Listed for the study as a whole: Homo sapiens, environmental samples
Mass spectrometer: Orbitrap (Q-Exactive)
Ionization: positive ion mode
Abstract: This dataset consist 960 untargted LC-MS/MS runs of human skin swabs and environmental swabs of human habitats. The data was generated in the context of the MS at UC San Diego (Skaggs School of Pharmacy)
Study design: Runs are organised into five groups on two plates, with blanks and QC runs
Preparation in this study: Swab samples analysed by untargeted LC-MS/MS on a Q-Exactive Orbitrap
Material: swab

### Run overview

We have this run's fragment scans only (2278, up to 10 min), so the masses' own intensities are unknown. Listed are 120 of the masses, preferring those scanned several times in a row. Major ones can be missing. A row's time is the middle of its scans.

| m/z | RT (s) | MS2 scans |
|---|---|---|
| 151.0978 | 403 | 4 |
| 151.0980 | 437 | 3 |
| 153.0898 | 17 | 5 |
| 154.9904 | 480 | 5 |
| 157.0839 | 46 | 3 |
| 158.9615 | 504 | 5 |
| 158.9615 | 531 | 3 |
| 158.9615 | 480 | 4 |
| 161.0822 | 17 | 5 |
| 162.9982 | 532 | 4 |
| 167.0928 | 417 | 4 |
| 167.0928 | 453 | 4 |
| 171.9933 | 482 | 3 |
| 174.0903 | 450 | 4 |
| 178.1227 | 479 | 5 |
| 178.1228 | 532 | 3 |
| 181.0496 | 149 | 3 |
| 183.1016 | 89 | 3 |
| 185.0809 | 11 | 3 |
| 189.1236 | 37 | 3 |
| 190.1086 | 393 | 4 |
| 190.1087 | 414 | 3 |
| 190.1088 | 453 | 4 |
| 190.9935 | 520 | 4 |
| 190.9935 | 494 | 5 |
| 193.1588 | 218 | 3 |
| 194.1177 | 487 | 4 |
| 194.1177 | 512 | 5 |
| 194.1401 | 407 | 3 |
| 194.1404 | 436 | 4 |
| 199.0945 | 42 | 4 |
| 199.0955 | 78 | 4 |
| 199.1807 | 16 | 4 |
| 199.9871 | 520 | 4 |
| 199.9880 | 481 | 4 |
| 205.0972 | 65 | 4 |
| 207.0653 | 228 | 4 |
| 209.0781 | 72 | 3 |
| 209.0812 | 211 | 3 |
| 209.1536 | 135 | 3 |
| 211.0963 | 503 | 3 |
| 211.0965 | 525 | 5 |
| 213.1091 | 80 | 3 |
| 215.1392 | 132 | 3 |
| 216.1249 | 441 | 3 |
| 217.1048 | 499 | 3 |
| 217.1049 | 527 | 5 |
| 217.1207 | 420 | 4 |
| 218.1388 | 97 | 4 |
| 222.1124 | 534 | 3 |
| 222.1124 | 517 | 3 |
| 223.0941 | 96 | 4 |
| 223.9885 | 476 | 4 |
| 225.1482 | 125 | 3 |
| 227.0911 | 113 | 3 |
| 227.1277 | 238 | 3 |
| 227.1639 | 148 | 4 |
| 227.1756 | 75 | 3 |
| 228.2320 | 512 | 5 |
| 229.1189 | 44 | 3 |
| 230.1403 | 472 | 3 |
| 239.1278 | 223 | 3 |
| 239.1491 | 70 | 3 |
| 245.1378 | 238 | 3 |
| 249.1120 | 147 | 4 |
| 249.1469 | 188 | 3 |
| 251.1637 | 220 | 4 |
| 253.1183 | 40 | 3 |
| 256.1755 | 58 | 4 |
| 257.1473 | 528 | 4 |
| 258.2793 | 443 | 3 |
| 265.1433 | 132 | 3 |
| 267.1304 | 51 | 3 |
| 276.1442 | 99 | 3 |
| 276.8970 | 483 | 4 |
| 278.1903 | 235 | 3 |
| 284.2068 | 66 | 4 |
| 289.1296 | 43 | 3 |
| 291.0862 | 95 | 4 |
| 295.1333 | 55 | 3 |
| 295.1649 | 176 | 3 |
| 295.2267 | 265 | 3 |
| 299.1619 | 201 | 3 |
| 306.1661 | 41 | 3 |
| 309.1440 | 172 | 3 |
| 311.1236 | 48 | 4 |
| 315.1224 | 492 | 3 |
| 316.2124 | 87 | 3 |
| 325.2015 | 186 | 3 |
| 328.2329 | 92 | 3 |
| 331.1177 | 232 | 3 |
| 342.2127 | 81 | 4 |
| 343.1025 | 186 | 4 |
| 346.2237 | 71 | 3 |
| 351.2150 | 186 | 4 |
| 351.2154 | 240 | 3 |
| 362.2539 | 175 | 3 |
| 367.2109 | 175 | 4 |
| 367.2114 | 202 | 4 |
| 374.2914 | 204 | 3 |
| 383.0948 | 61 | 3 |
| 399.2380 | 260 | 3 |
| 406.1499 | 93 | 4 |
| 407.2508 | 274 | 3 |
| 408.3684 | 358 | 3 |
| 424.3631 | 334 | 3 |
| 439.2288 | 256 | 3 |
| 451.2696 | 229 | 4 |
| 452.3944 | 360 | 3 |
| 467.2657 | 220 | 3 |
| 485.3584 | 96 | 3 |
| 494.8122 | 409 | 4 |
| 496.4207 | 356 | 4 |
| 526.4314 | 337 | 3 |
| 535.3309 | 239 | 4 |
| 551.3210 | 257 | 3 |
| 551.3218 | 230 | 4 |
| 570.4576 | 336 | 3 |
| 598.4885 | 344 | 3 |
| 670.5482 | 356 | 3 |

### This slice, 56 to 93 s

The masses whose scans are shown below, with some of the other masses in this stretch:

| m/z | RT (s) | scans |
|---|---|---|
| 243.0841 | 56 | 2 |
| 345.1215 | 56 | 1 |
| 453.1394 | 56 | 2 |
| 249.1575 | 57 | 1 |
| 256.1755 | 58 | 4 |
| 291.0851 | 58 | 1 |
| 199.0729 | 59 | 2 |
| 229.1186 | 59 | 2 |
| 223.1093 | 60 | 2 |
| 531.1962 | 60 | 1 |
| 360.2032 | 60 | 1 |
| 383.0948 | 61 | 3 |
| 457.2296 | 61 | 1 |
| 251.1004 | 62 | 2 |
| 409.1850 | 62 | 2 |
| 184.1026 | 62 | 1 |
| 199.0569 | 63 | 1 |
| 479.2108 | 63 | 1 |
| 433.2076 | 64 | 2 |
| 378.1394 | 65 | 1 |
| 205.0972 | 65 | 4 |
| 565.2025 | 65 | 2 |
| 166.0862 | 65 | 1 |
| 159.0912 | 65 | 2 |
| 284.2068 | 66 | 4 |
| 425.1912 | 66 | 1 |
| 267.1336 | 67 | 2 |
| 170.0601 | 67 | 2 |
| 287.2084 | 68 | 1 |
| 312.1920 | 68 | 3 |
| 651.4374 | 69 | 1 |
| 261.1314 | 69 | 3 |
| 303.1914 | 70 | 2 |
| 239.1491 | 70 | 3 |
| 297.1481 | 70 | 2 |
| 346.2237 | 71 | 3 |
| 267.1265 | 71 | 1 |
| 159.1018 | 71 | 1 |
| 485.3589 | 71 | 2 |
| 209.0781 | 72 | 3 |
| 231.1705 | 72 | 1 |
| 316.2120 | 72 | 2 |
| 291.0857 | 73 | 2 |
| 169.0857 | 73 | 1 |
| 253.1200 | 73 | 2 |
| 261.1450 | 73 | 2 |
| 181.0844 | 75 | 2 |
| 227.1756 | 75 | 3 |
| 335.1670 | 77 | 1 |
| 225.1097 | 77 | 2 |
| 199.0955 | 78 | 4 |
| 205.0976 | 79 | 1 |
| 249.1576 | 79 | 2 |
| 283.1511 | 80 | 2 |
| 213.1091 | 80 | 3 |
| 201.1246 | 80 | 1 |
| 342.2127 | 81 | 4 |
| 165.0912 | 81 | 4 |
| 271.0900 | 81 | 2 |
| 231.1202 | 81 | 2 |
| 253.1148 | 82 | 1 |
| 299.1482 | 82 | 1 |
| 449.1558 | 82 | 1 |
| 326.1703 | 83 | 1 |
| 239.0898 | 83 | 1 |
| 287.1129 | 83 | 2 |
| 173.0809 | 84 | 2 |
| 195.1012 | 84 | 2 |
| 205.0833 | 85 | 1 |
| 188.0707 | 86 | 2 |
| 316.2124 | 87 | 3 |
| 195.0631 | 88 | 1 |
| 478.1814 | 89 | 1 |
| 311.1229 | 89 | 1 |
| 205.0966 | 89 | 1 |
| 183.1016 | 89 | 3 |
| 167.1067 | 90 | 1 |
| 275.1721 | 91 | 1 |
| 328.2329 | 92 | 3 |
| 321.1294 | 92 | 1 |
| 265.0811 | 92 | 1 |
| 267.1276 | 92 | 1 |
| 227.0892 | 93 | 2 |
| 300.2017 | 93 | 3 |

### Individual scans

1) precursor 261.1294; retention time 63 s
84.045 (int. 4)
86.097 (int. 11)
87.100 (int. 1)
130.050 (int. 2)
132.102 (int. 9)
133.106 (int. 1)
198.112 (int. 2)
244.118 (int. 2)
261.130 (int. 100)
Likely inorganic or metal-containing ion. This scan alone may not settle the call. (p = 0.70)

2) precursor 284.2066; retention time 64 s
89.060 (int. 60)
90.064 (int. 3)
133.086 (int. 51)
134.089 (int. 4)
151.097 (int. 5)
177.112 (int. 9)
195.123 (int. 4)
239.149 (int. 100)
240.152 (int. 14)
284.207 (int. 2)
Tentatively 3,6,9,12,15-Pentaoxaheptadecan-1-ol, CCOCCOCCOCCOCCOCCO (C12H26O6, [M+NH4]+). (p = 0.55). Class: Organooxygen compounds.
Chance of each structure for C12H26O6 [M+NH4]+: 0.55 3,6,9,12,15-Pentaoxaheptadecan-1-ol, CCOCCOCCOCCOCCOCCO; 0.45 not listed
Fragment ions: 89.060 C4H9O2+; 133.086 C6H13O3+; 151.097 C6H15O4+; 239.149 C10H23O6+ (loss of C2H7N); 284.207 C12H30NO6+ (precursor)

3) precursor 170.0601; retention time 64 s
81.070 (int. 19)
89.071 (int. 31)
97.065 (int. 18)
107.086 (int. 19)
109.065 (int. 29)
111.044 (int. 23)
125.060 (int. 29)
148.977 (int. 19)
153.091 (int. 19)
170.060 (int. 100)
The ion is C11H8NO+. Another ion of the same compound would help confirm this. Some main peaks are unassigned, so the spectrum may be mixed.

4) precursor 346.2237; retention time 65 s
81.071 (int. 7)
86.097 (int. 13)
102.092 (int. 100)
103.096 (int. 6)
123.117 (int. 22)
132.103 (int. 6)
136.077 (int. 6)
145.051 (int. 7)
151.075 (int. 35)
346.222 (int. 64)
C17H32NO6+; most likely C17H31NO6 as [M+H]+. No structure assigned. This scan alone may not settle the call. (p = 0.78).
Chance of each structure for C17H31NO6 [M+H]+: 0.11 CC1(C)CC(OC(=O)CCC(=O)OCCO)CC(C)(C)N1CCO (in silico); 0.04 CC1(C)CC(OCCOC(=O)CCC(=O)O)CC(C)(C)N1CCO (in silico); 0.85 not listed
Fragment ions: 86.097 C5H12N+; 102.092 C5H12NO+; 123.117 C9H15+; 151.075 C9H11O2+; 346.222 C17H32NO6+ (precursor)

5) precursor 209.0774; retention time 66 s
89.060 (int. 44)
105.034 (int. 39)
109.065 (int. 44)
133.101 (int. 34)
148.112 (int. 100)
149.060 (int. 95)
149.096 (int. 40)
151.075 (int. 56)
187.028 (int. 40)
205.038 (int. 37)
By mass alone: 109.065 C7H9O+, 89.060 C4H9O2+. Possible markers: 89.060 (polyethylene glycol unit). No confident formula. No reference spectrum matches.

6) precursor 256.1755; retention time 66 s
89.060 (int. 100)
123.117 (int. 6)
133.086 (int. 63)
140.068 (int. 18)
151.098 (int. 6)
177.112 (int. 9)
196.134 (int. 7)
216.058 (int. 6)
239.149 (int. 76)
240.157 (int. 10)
Likely pentaethylene glycol, OCCOCCOCCOCCOCCO (C10H22O6, [M+NH4]+). (p = 0.81). Class: Organooxygen compounds.
Chance of each structure for C10H22O6 [M+NH4]+: 0.81 pentaethylene glycol, OCCOCCOCCOCCOCCO; 0.19 not listed
Fragment ions: 89.060 C4H9O2+ from *CCOCCO; 123.117 C9H15+; 133.086 C6H13O3+ from *CCOCCOCCO; 177.112 C8H17O4+ from *CCOCCOCCOCCO; 239.149 C10H23O6+ (loss of NH3)

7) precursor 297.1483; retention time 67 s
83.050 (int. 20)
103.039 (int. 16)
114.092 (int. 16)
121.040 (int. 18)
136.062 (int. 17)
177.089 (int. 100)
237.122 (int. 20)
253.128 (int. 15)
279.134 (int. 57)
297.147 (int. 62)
By mass alone: 136.062 C5H6N5+, 114.092 C6H12NO+, 103.039 C4H7O3+, 83.050 C5H7O+. Possible markers: 136.062 (protonated adenine). No confident formula. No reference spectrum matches.

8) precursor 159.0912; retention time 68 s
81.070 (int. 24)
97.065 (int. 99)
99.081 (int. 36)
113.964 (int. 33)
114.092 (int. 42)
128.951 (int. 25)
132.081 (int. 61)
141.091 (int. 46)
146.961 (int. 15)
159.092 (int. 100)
Tentative composition C10H11N2+. This scan alone may not settle the call. Some main peaks are unassigned, so the spectrum may be mixed.

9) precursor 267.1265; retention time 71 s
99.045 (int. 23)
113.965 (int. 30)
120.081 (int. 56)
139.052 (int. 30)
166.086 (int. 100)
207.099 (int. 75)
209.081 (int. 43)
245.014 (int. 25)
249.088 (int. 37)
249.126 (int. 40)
By mass alone: 120.081 C8H10N+. Possible markers: 120.081 (phenylalanine immonium). No confident formula. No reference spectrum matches.

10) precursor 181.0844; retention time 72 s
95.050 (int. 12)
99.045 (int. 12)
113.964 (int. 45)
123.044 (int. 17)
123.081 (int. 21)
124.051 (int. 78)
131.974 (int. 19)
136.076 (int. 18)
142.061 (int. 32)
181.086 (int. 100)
C10H13O3+; most likely C10H12O3 as [M+H]+. No structure assigned.

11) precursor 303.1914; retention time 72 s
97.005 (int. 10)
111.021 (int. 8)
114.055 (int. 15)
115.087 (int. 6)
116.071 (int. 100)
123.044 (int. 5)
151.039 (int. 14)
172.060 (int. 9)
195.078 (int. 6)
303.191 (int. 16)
C14H27N2O5+; most likely C14H26N2O5 as [M+H]+. No structure assigned. (p = 0.86). Class: Carboxylic acids and derivatives. This scan alone may not settle the call.
Chance of each structure for C14H26N2O5 [M+H]+: 0.23 9-[[(1S)-4-amino-1-carboxybutyl]amino]-9-oxononanoic acid, NCCCC(NC(=O)CCCCCCCC(=O)O)C(=O)O; 0.77 not listed
Fragment ions: 114.055 C5H8NO2+; 115.087 C5H11N2O+; 116.071 C5H10NO2+; 123.044 C7H7O2+; 151.039 C8H7O3+; 172.060 C7H10NO4+; 303.191 C14H27N2O5+ (precursor)

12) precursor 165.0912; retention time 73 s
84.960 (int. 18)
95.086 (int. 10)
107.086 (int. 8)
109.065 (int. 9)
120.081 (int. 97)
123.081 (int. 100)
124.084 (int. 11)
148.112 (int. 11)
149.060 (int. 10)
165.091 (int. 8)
By mass alone: 120.081 C8H10N+, 109.065 C7H9O+, 107.086 C8H11+, 95.086 C7H11+. Possible markers: 120.081 (phenylalanine immonium). No confident formula. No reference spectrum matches.

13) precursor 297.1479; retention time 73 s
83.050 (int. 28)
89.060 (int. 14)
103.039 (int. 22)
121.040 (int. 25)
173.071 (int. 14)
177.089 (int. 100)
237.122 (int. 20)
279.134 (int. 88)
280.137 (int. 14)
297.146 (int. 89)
By mass alone: 103.039 C4H7O3+, 89.060 C4H9O2+, 83.050 C5H7O+. No confident formula. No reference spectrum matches.

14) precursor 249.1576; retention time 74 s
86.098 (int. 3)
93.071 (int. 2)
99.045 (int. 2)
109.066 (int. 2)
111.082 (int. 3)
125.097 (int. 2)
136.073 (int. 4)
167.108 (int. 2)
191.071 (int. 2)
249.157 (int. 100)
The ion is C12H22N2NaO2+. This scan alone may not settle the call.

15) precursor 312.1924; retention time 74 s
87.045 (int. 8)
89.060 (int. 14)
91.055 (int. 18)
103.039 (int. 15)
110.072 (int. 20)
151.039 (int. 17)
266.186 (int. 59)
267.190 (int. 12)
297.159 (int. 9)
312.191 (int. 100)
Tentative composition C15H26N3O4+. (p = 0.63).
Fragment ions: 87.045 C4H7O2+; 91.055 C7H7+; 103.039 C4H7O3+; 110.072 C5H8N3+; 151.039 C8H7O3+; 266.186 C14H24N3O2+ (loss of CH2O2); 312.191 C15H26N3O4+ (precursor)

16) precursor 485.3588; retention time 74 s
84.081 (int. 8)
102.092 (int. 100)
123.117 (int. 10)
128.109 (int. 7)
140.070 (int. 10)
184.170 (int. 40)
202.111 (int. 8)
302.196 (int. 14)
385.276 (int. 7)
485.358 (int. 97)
Likely CC1(C)CC(OC(=O)CCC(=O)OC2CC(C)(C)N(CCO)C(C)(C)C2)CC(C)(C)N1CCO (C26H48N2O6, [M+H]+). (p = 0.70).
Chance of each structure for C26H48N2O6 [M+H]+: 0.70 CC1(C)CC(OC(=O)CCC(=O)OC2CC(C)(C)N(CCO)C(C)(C)C2)CC(C)(C)N1CCO; 0.04 CCON1C(C)(C)CC(OC(=O)CCC(=O)OC2CC(C)(C)N(OCC)C(C)(C)C2)CC1(C)C; 0.26 not listed
Fragment ions: 84.081 C5H10N+ tetrahydropyridinium (piperidine type); 102.092 C5H12NO+; 123.117 C9H15+; 140.070 C7H10NO2+; 184.170 C11H22NO+ from *C1CC(C)(C)N(CCO)C(C)(C)C1; 302.196 C15H28NO5+ from *OC(=O)CCC(=O)OC1CC(C)(C)N(CCO)C(C)(C)C1; 385.276 C25H37O3+; 485.358 C26H49N2O6+ (precursor)

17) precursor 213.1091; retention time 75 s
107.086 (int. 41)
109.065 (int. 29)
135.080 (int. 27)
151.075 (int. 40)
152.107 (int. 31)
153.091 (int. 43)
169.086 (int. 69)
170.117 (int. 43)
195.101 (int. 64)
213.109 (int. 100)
Tentative composition C9H18NaO4+. The call may need more than this one scan.

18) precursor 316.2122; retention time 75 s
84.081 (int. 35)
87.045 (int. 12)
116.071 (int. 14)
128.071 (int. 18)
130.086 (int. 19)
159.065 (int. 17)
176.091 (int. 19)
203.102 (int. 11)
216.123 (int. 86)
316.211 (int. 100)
C16H30NO5+; most likely C16H29NO5 as [M+H]+. No structure assigned. This scan alone may not settle the call. (p = 0.73).
Chance of each structure for C16H29NO5 [M+H]+: 0.28 COC(=O)CCC(=O)OCCN1C(C)(C)CC(O)CC1(C)C; 0.13 C=C(CC(=O)OC)OOCCN1C(C)(C)CC(O)CC1(C)C; 0.59 not listed
Fragment ions: 84.081 C5H10N+; 87.045 C4H7O2+; 116.071 C5H10NO2+; 128.071 C6H10NO2+; 130.086 C6H12NO2+; 159.065 C7H11O4+; 176.091 C7H14NO4+; 216.123 C10H18NO4+; 316.211 C16H30NO5+ (precursor)

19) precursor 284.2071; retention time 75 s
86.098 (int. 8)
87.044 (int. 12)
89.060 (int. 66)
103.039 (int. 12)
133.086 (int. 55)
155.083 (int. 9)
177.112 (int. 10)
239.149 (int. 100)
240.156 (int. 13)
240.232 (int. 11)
C12H30NO6+; most likely C12H26O6 as [M+NH4]+. No structure assigned. This scan alone may not settle the call. (p = 0.71).
Fragment ions: 87.044 C4H7O2+; 89.060 C4H9O2+; 103.039 C4H7O3+; 133.086 C6H13O3+; 239.149 C10H23O6+ (loss of C2H7N)

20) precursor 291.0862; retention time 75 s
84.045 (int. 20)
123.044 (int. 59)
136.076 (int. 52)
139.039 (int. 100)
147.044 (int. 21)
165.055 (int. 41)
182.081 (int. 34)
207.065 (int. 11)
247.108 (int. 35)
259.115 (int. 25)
Tentatively epicatechin, Oc1cc(O)c2c(c1)OC(c1ccc(O)c(O)c1)C(O)C2 (C15H14O6, [M+H]+). (p = 0.61).
Chance of each structure for C15H14O6 [M+H]+: 0.61 epicatechin, Oc1cc(O)c2c(c1)OC(c1ccc(O)c(O)c1)C(O)C2; 0.03 Oc1cc(O)c(CC2OC2c2ccc(O)c(O)c2)c(O)c1; 0.03 2-(2,3-dihydroxyphenyl)-3,4-dihydro-2H-chromene-3,5,7-triol, Oc1cc(O)c2c(c1)OC(c1cccc(O)c1O)C(O)C2; 0.33 not listed
Fragment ions: 123.044 C7H7O2+; 139.039 C7H7O3+; 147.044 C9H7O2+; 165.055 C9H9O3+; 207.065 C11H11O4+ (loss of C4H4O2)

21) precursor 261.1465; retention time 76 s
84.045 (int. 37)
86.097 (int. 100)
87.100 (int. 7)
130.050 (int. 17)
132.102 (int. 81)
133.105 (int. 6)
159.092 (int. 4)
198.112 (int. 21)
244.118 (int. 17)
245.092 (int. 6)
[M+H]+ of C11H20N2O5; a weak lead is gamma-Glutamylleucine, CC(C)CC(NC(=O)CCC(N)C(=O)O)C(=O)O or something close to it. (p = 0.54). Class: Carboxylic acids and derivatives.
Fragment ions: 84.045 C4H6NO+; 86.097 C5H12N+; 130.050 C5H8NO3+; 132.102 C6H14NO2+; 159.092 C10H11N2+; 198.112 C10H16NO3+ (loss of CH5NO2); 244.118 C11H18NO5+ (loss of NH3)

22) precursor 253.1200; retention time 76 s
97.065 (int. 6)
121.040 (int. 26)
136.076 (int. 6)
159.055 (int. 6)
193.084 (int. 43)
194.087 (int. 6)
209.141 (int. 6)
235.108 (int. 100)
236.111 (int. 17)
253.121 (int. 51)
Tentative composition C15H18NaO2+. Another ion of the same compound would help confirm this.

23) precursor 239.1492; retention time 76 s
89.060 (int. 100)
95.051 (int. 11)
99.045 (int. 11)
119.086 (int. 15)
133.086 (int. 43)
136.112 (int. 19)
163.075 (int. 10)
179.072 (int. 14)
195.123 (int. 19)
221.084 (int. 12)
[M+H]+ of C10H22O6; a weak lead is pentaethylene glycol, OCCOCCOCCOCCOCCO or something close to it. (p = 0.65).
Chance of each structure for C10H22O6 [M+H]+: 0.43 pentaethylene glycol, OCCOCCOCCOCCOCCO; 0.57 not listed
Fragment ions: 89.060 C4H9O2+; 99.045 C5H7O2+; 119.086 C9H11+; 133.086 C6H13O3+; 195.123 C8H19O5+ (loss of C2H4O)

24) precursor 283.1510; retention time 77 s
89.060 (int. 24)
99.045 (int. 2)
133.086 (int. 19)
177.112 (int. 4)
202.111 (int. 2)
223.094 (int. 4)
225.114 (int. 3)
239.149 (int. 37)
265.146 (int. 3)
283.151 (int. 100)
Tentative composition C13H24NaO5+. This scan alone may not settle the call. (p = 0.71).
Fragment ions: 89.060 C4H9O2+; 133.086 C6H13O3+; 177.112 C8H17O4+; 223.094 C10H16NaO4+ (loss of C3H8O); 283.151 C13H24NaO5+ (precursor)

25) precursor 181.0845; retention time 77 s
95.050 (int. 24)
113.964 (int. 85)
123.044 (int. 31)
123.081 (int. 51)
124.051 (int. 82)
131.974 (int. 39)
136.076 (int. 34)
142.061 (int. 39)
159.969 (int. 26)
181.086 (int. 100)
C10H13O3+; most likely C10H12O3 as [M+H]+. No structure assigned.

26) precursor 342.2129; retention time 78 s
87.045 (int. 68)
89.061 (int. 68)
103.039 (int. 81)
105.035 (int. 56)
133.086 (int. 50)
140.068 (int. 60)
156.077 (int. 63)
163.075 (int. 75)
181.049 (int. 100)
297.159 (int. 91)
The ion is C14H32NO8+. This scan alone may not settle the call.

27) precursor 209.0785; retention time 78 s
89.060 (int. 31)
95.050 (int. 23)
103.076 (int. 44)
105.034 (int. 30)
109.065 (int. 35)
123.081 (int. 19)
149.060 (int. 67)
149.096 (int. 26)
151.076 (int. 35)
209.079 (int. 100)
By mass alone: 109.065 C7H9O+, 103.076 C5H11O2+, 95.050 C6H7O+, 89.060 C4H9O2+. Possible markers: 89.060 (polyethylene glycol unit). No confident formula. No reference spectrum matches.

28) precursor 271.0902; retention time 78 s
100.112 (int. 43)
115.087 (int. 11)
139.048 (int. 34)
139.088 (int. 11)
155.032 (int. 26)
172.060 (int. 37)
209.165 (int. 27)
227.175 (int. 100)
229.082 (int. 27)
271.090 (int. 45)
Tentative composition C9H16N2NaO6+. (p = 0.78).
Fragment ions: 100.112 C6H14N+; 115.087 C5H11N2O+; 139.048 C4H8N2NaO2+; 155.032 C5H8NaO4+; 172.060 C7H10NO4+ (loss of C2H6NNaO2); 229.082 C9H13N2O5+; 271.090 C9H16N2NaO6+ (precursor)

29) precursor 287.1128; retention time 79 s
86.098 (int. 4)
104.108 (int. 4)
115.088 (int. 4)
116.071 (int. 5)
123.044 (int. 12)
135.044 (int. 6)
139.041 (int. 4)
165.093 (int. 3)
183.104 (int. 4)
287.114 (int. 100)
By mass alone: 123.044 C7H7O2+, 116.071 C5H10NO2+. No confident formula. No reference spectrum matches.

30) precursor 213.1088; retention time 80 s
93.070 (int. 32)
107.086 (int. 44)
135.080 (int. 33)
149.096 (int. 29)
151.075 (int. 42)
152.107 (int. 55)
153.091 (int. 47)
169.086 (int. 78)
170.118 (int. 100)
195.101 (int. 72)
No confident formula. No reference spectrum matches.

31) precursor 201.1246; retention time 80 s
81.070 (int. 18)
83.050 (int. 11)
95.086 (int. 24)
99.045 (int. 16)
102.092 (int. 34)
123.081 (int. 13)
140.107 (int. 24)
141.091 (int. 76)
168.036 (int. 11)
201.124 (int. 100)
C9H17N2O3+; most likely C9H16N2O3 as [M+H]+. No structure assigned. (p = 0.71).
Fragment ions: 81.070 C6H9+; 83.050 C5H7O+; 95.086 C7H11+; 99.045 C5H7O2+; 102.092 C5H12NO+ (loss of C4H5NO2); 140.107 C8H14NO+ (loss of CH3NO2); 141.091 C8H13O2+ (loss of CH4N2O); 201.124 C9H17N2O3+ (precursor)

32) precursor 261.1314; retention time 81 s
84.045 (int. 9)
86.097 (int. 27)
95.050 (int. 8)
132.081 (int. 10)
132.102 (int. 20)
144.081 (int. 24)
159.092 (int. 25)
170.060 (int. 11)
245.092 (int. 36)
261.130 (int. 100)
Appears at about the same time as scan 23, and together they fit one molecule, C10H22O6, as [M+H]+ there and [M+Na]+ here. Going by this scan only: By mass alone: 132.081 C9H10N+, 95.050 C6H7O+, 86.097 C5H12N+, 84.045 C4H6NO+. Possible markers: 86.097 (leucine or isoleucine immonium), 84.045 (glutamate or glutamine fragment). No confident formula. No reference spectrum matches.

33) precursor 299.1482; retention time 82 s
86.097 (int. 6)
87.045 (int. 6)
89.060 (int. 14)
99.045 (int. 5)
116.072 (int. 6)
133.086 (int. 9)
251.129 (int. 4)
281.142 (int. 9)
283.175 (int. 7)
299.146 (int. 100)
By mass alone: 133.086 C6H13O3+, 89.060 C4H9O2+, 86.097 C5H12N+. Possible markers: 133.086 (polyethylene glycol unit), 89.060 (polyethylene glycol unit), 86.097 (leucine or isoleucine immonium). No confident formula. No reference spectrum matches.

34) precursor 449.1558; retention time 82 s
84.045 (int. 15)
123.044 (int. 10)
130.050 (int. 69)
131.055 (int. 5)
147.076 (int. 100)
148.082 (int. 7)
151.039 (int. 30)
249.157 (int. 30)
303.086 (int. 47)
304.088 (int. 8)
C21H25N2O9+; most likely C21H24N2O9 as [M+H]+. No structure assigned. (p = 0.88).
Chance of each structure for C21H24N2O9 [M+H]+: 0.15 NC(=O)CCC(NCc1c(O)cc(O)c2c1OC(c1ccc(O)c(O)c1)C(O)C2)C(=O)O (in silico); 0.85 not listed
Fragment ions: 84.045 C4H6NO+; 123.044 C7H7O2+; 130.050 C5H8NO3+; 147.076 C5H11N2O3+; 151.039 C8H7O3+; 303.086 C16H15O6+

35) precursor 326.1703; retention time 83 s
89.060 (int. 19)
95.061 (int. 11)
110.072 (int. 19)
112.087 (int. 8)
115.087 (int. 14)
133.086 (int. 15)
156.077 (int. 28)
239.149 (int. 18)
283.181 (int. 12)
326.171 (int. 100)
C15H24N3O5+; most likely C15H23N3O5 as [M+H]+. No structure assigned. (p = 0.89).
Chance of each structure for C15H23N3O5 [M+H]+: 0.15 O=C(O)CCCCCCCC(=O)NC(Cc1cnc[nH]1)C(=O)O (in silico); 0.85 not listed
Fragment ions: 89.060 C4H9O2+; 95.061 C5H7N2+; 110.072 C5H8N3+; 112.087 C5H10N3+; 115.087 C5H11N2O+; 133.086 C6H13O3+; 156.077 C6H10N3O2+; 326.171 C15H24N3O5+ (precursor)

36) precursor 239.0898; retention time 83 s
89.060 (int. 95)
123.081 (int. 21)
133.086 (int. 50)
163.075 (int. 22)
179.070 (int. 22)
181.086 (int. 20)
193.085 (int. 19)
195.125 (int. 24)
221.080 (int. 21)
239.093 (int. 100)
Precursor loses H2O to 221.080, CH2O2 to 193.085, C2H4O2 to 179.070. By mass alone: 89.060 C4H9O2+. Possible markers: 89.060 (polyethylene glycol unit). Ranked ion formulas (unconfirmed): C6H16N4O4P+, score 0.28. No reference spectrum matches.

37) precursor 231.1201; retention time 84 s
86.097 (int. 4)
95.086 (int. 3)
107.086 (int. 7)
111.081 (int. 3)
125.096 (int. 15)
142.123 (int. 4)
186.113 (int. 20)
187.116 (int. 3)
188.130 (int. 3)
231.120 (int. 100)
By mass alone: 107.086 C8H11+, 95.086 C7H11+. No confident formula. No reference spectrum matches.

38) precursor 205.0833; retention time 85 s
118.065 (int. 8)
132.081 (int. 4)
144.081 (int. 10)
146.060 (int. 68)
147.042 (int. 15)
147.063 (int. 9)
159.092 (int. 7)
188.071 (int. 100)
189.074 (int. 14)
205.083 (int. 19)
Tentative composition C10H14NaO3+. Some main peaks are unassigned, so the spectrum may be mixed.

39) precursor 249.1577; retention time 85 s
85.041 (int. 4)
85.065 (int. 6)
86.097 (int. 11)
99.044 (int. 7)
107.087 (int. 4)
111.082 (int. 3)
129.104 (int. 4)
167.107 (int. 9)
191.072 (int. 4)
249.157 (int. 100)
C12H22N2NaO2+; most likely C12H22N2O2 as [M+Na]+. No structure assigned. Another ion of the same compound would help confirm this. (p = 0.72).
Fragment ions: 85.065 C5H9O+; 86.097 C5H12N+; 99.044 C5H7O2+; 167.107 C10H15O2+ (loss of C2H7N2Na); 249.157 C12H22N2NaO2+ (precursor)

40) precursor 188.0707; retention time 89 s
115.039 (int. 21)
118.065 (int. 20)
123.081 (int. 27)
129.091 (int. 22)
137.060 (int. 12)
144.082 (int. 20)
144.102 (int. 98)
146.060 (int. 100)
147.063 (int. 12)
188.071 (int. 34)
Tentative composition C11H10NO2+. Some main peaks are unassigned, so the spectrum may be mixed.

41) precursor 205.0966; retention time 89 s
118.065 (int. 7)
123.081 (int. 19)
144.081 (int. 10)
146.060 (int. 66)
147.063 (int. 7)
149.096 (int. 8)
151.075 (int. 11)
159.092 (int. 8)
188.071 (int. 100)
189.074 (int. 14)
Tentative: Tryptophan (C11H12N2O2, [M+H]+), c1ccc2[nH]cc(CC(N)C(=O)O)c2c1, or a close isomer. The spectrum does not separate it from O=C(O)CNCc1c[nH]c2ccccc12. Belongs to Indoles and derivatives.
Fragment ions: 118.065 C8H8N+ (loss of C3H5NO2); 144.081 C10H10N+ (loss of CH3NO2); 146.060 C9H8NO+ (loss of C2H5NO); 159.092 C10H11N2+ (loss of CH2O2); 188.071 C11H10NO2+ (loss of NH3)

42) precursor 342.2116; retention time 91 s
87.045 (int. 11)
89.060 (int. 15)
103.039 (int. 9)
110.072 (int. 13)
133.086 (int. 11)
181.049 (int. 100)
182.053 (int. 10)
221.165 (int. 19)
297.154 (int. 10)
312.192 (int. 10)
Tentative composition C14H32NO8+. (p = 0.67).
Fragment ions: 87.045 C4H7O2+; 89.060 C4H9O2+; 103.039 C4H7O3+; 133.086 C6H13O3+; 181.049 C9H9O4+; 297.154 C12H25O8+ (loss of C2H7N)

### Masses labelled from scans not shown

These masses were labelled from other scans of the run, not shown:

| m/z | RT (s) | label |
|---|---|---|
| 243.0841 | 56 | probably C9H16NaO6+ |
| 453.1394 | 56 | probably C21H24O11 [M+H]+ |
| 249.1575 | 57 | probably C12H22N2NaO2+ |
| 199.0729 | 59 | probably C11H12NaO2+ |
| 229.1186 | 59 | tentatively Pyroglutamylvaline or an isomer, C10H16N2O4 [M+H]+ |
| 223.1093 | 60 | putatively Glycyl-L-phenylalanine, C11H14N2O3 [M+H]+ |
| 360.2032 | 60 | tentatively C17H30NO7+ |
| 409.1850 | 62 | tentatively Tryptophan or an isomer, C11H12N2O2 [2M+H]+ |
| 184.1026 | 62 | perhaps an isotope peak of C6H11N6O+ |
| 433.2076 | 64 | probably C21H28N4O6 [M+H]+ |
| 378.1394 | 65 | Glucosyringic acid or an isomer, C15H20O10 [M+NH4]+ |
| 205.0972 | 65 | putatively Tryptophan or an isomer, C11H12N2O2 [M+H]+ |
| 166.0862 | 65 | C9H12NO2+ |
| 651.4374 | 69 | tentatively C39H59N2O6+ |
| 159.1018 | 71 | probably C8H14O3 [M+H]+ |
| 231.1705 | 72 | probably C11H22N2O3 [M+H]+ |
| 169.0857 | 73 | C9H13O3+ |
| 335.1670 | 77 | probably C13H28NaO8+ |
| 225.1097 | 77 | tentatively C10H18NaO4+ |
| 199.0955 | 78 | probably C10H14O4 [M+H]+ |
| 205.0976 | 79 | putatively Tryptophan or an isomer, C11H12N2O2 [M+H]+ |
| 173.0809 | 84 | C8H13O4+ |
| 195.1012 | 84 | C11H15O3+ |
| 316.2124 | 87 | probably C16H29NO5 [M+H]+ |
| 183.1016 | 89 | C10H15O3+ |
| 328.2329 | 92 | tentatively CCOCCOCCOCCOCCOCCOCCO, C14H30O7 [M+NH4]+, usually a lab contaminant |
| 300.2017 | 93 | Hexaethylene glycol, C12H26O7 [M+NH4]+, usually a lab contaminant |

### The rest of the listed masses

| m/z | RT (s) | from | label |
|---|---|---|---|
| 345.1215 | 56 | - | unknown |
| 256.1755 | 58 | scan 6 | likely pentaethylene glycol, C10H22O6 [M+NH4]+, usually a lab contaminant |
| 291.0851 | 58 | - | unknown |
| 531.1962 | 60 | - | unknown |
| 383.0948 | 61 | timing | probably [M+Na]+ of the molecule that gives 378.1394 (Glucosyringic acid or an isomer) |
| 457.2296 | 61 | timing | probably [2M+H]+ of the molecule that gives 229.1186 (tentatively Pyroglutamylvaline or an isomer) |
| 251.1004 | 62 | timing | probably [M+Na]+ of the molecule that gives 229.1186 (tentatively Pyroglutamylvaline or an isomer) |
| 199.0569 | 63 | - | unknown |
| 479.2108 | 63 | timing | probably [2M+Na]+ of the molecule that gives 229.1186 (tentatively Pyroglutamylvaline or an isomer) |
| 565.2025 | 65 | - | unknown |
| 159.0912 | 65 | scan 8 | tentatively C10H11N2+ (the spectrum may be mixed) |
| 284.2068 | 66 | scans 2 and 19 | tentatively 3,6,9,12,15-Pentaoxaheptadecan-1-ol, C12H26O6 [M+NH4]+, usually a lab contaminant |
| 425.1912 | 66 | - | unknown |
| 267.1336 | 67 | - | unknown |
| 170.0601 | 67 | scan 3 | probably C11H8NO+ (the spectrum may be mixed) |
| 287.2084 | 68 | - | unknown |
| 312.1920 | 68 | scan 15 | tentatively C15H26N3O4+ |
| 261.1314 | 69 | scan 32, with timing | probably [M+Na]+ of the molecule that gives 239.1491 (tentatively pentaethylene glycol or an isomer), usually a lab contaminant |
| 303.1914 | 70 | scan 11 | probably C14H26N2O5 [M+H]+ |
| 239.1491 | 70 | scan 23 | tentatively pentaethylene glycol or an isomer, C10H22O6 [M+H]+, usually a lab contaminant |
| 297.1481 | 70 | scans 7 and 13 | unknown |
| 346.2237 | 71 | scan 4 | probably C17H31NO6 [M+H]+ |
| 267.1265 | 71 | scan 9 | unknown |
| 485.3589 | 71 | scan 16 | likely CC1(C)CC(OC(=O)CCC(=O)OC2CC(C)(C)N(CCO)C(C)(C)C2)CC(C)(C)N1CCO, C26H48N2O6 [M+H]+, usually a lab contaminant |
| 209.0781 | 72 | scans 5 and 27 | unknown |
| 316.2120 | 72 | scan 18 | probably C16H29NO5 [M+H]+ |
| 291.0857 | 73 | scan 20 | tentatively epicatechin, C15H14O6 [M+H]+ |
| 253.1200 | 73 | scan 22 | tentatively C15H18NaO2+ |
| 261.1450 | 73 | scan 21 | tentatively gamma-Glutamylleucine or an isomer, C11H20N2O5 [M+H]+ |
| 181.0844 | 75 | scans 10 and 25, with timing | probably C10H12O3 [M+H]+, though it may just be [M+Na]+ of the molecule that gives 159.1018 (C8H14O3) |
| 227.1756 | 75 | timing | probably [M+H]+ of the molecule that gives 249.1576 (C12H22N2O2) |
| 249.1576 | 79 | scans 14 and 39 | probably C12H22N2O2 [M+Na]+ |
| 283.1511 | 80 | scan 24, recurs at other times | tentatively C13H24NaO5+ (perhaps background, or a peak's tail) |
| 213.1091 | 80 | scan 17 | tentatively C9H18NaO4+ |
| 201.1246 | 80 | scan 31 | probably C9H16N2O3 [M+H]+ |
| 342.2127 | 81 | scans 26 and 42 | probably C14H32NO8+ |
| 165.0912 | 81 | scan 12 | unknown |
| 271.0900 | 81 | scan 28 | tentatively C9H16N2NaO6+ |
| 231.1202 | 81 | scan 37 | unknown |
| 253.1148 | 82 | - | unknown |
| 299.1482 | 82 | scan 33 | unknown |
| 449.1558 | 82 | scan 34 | probably C21H24N2O9 [M+H]+ |
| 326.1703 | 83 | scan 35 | probably C15H23N3O5 [M+H]+ |
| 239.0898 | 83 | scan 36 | unknown |
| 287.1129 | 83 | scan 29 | unknown |
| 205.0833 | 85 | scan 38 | tentatively C10H14NaO3+ (the spectrum may be mixed) |
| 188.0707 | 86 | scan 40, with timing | probably [M+H-NH3]+ of the molecule that gives 205.0966 (tentatively Tryptophan or an isomer) |
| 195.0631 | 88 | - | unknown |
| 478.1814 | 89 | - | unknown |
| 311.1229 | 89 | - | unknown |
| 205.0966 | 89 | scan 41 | tentatively Tryptophan or an isomer, C11H12N2O2 [M+H]+ |
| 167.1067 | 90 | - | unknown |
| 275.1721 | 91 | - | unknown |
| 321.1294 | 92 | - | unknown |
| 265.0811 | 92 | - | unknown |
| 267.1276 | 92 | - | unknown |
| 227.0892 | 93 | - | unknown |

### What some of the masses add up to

- At 59 s, 4 masses probably come from one molecule, tentatively Pyroglutamylvaline or an isomer (C10H16N2O4): 229.1186 [M+H]+, 251.1004 [M+Na]+, 457.2296 [2M+H]+ and 479.2108 [2M+Na]+.
- At 65 s, 2 masses probably come from one molecule, Glucosyringic acid or an isomer (C15H20O10): 378.1394 [M+NH4]+ and 383.0948 [M+Na]+.
- At 70 s, 2 masses probably come from one molecule, tentatively pentaethylene glycol or an isomer (C10H22O6), usually a lab contaminant: 239.1491 [M+H]+ and 261.1314 [M+Na]+.
- At 79 s, 2 masses probably come from one molecule, C12H22N2O2: 249.1576 [M+Na]+ and 227.1756 [M+H]+.
- At 89 s, 2 masses probably come from one molecule, tentatively Tryptophan or an isomer (C11H12N2O2): 205.0966 [M+H]+ and 188.0707 [M+H-NH3]+.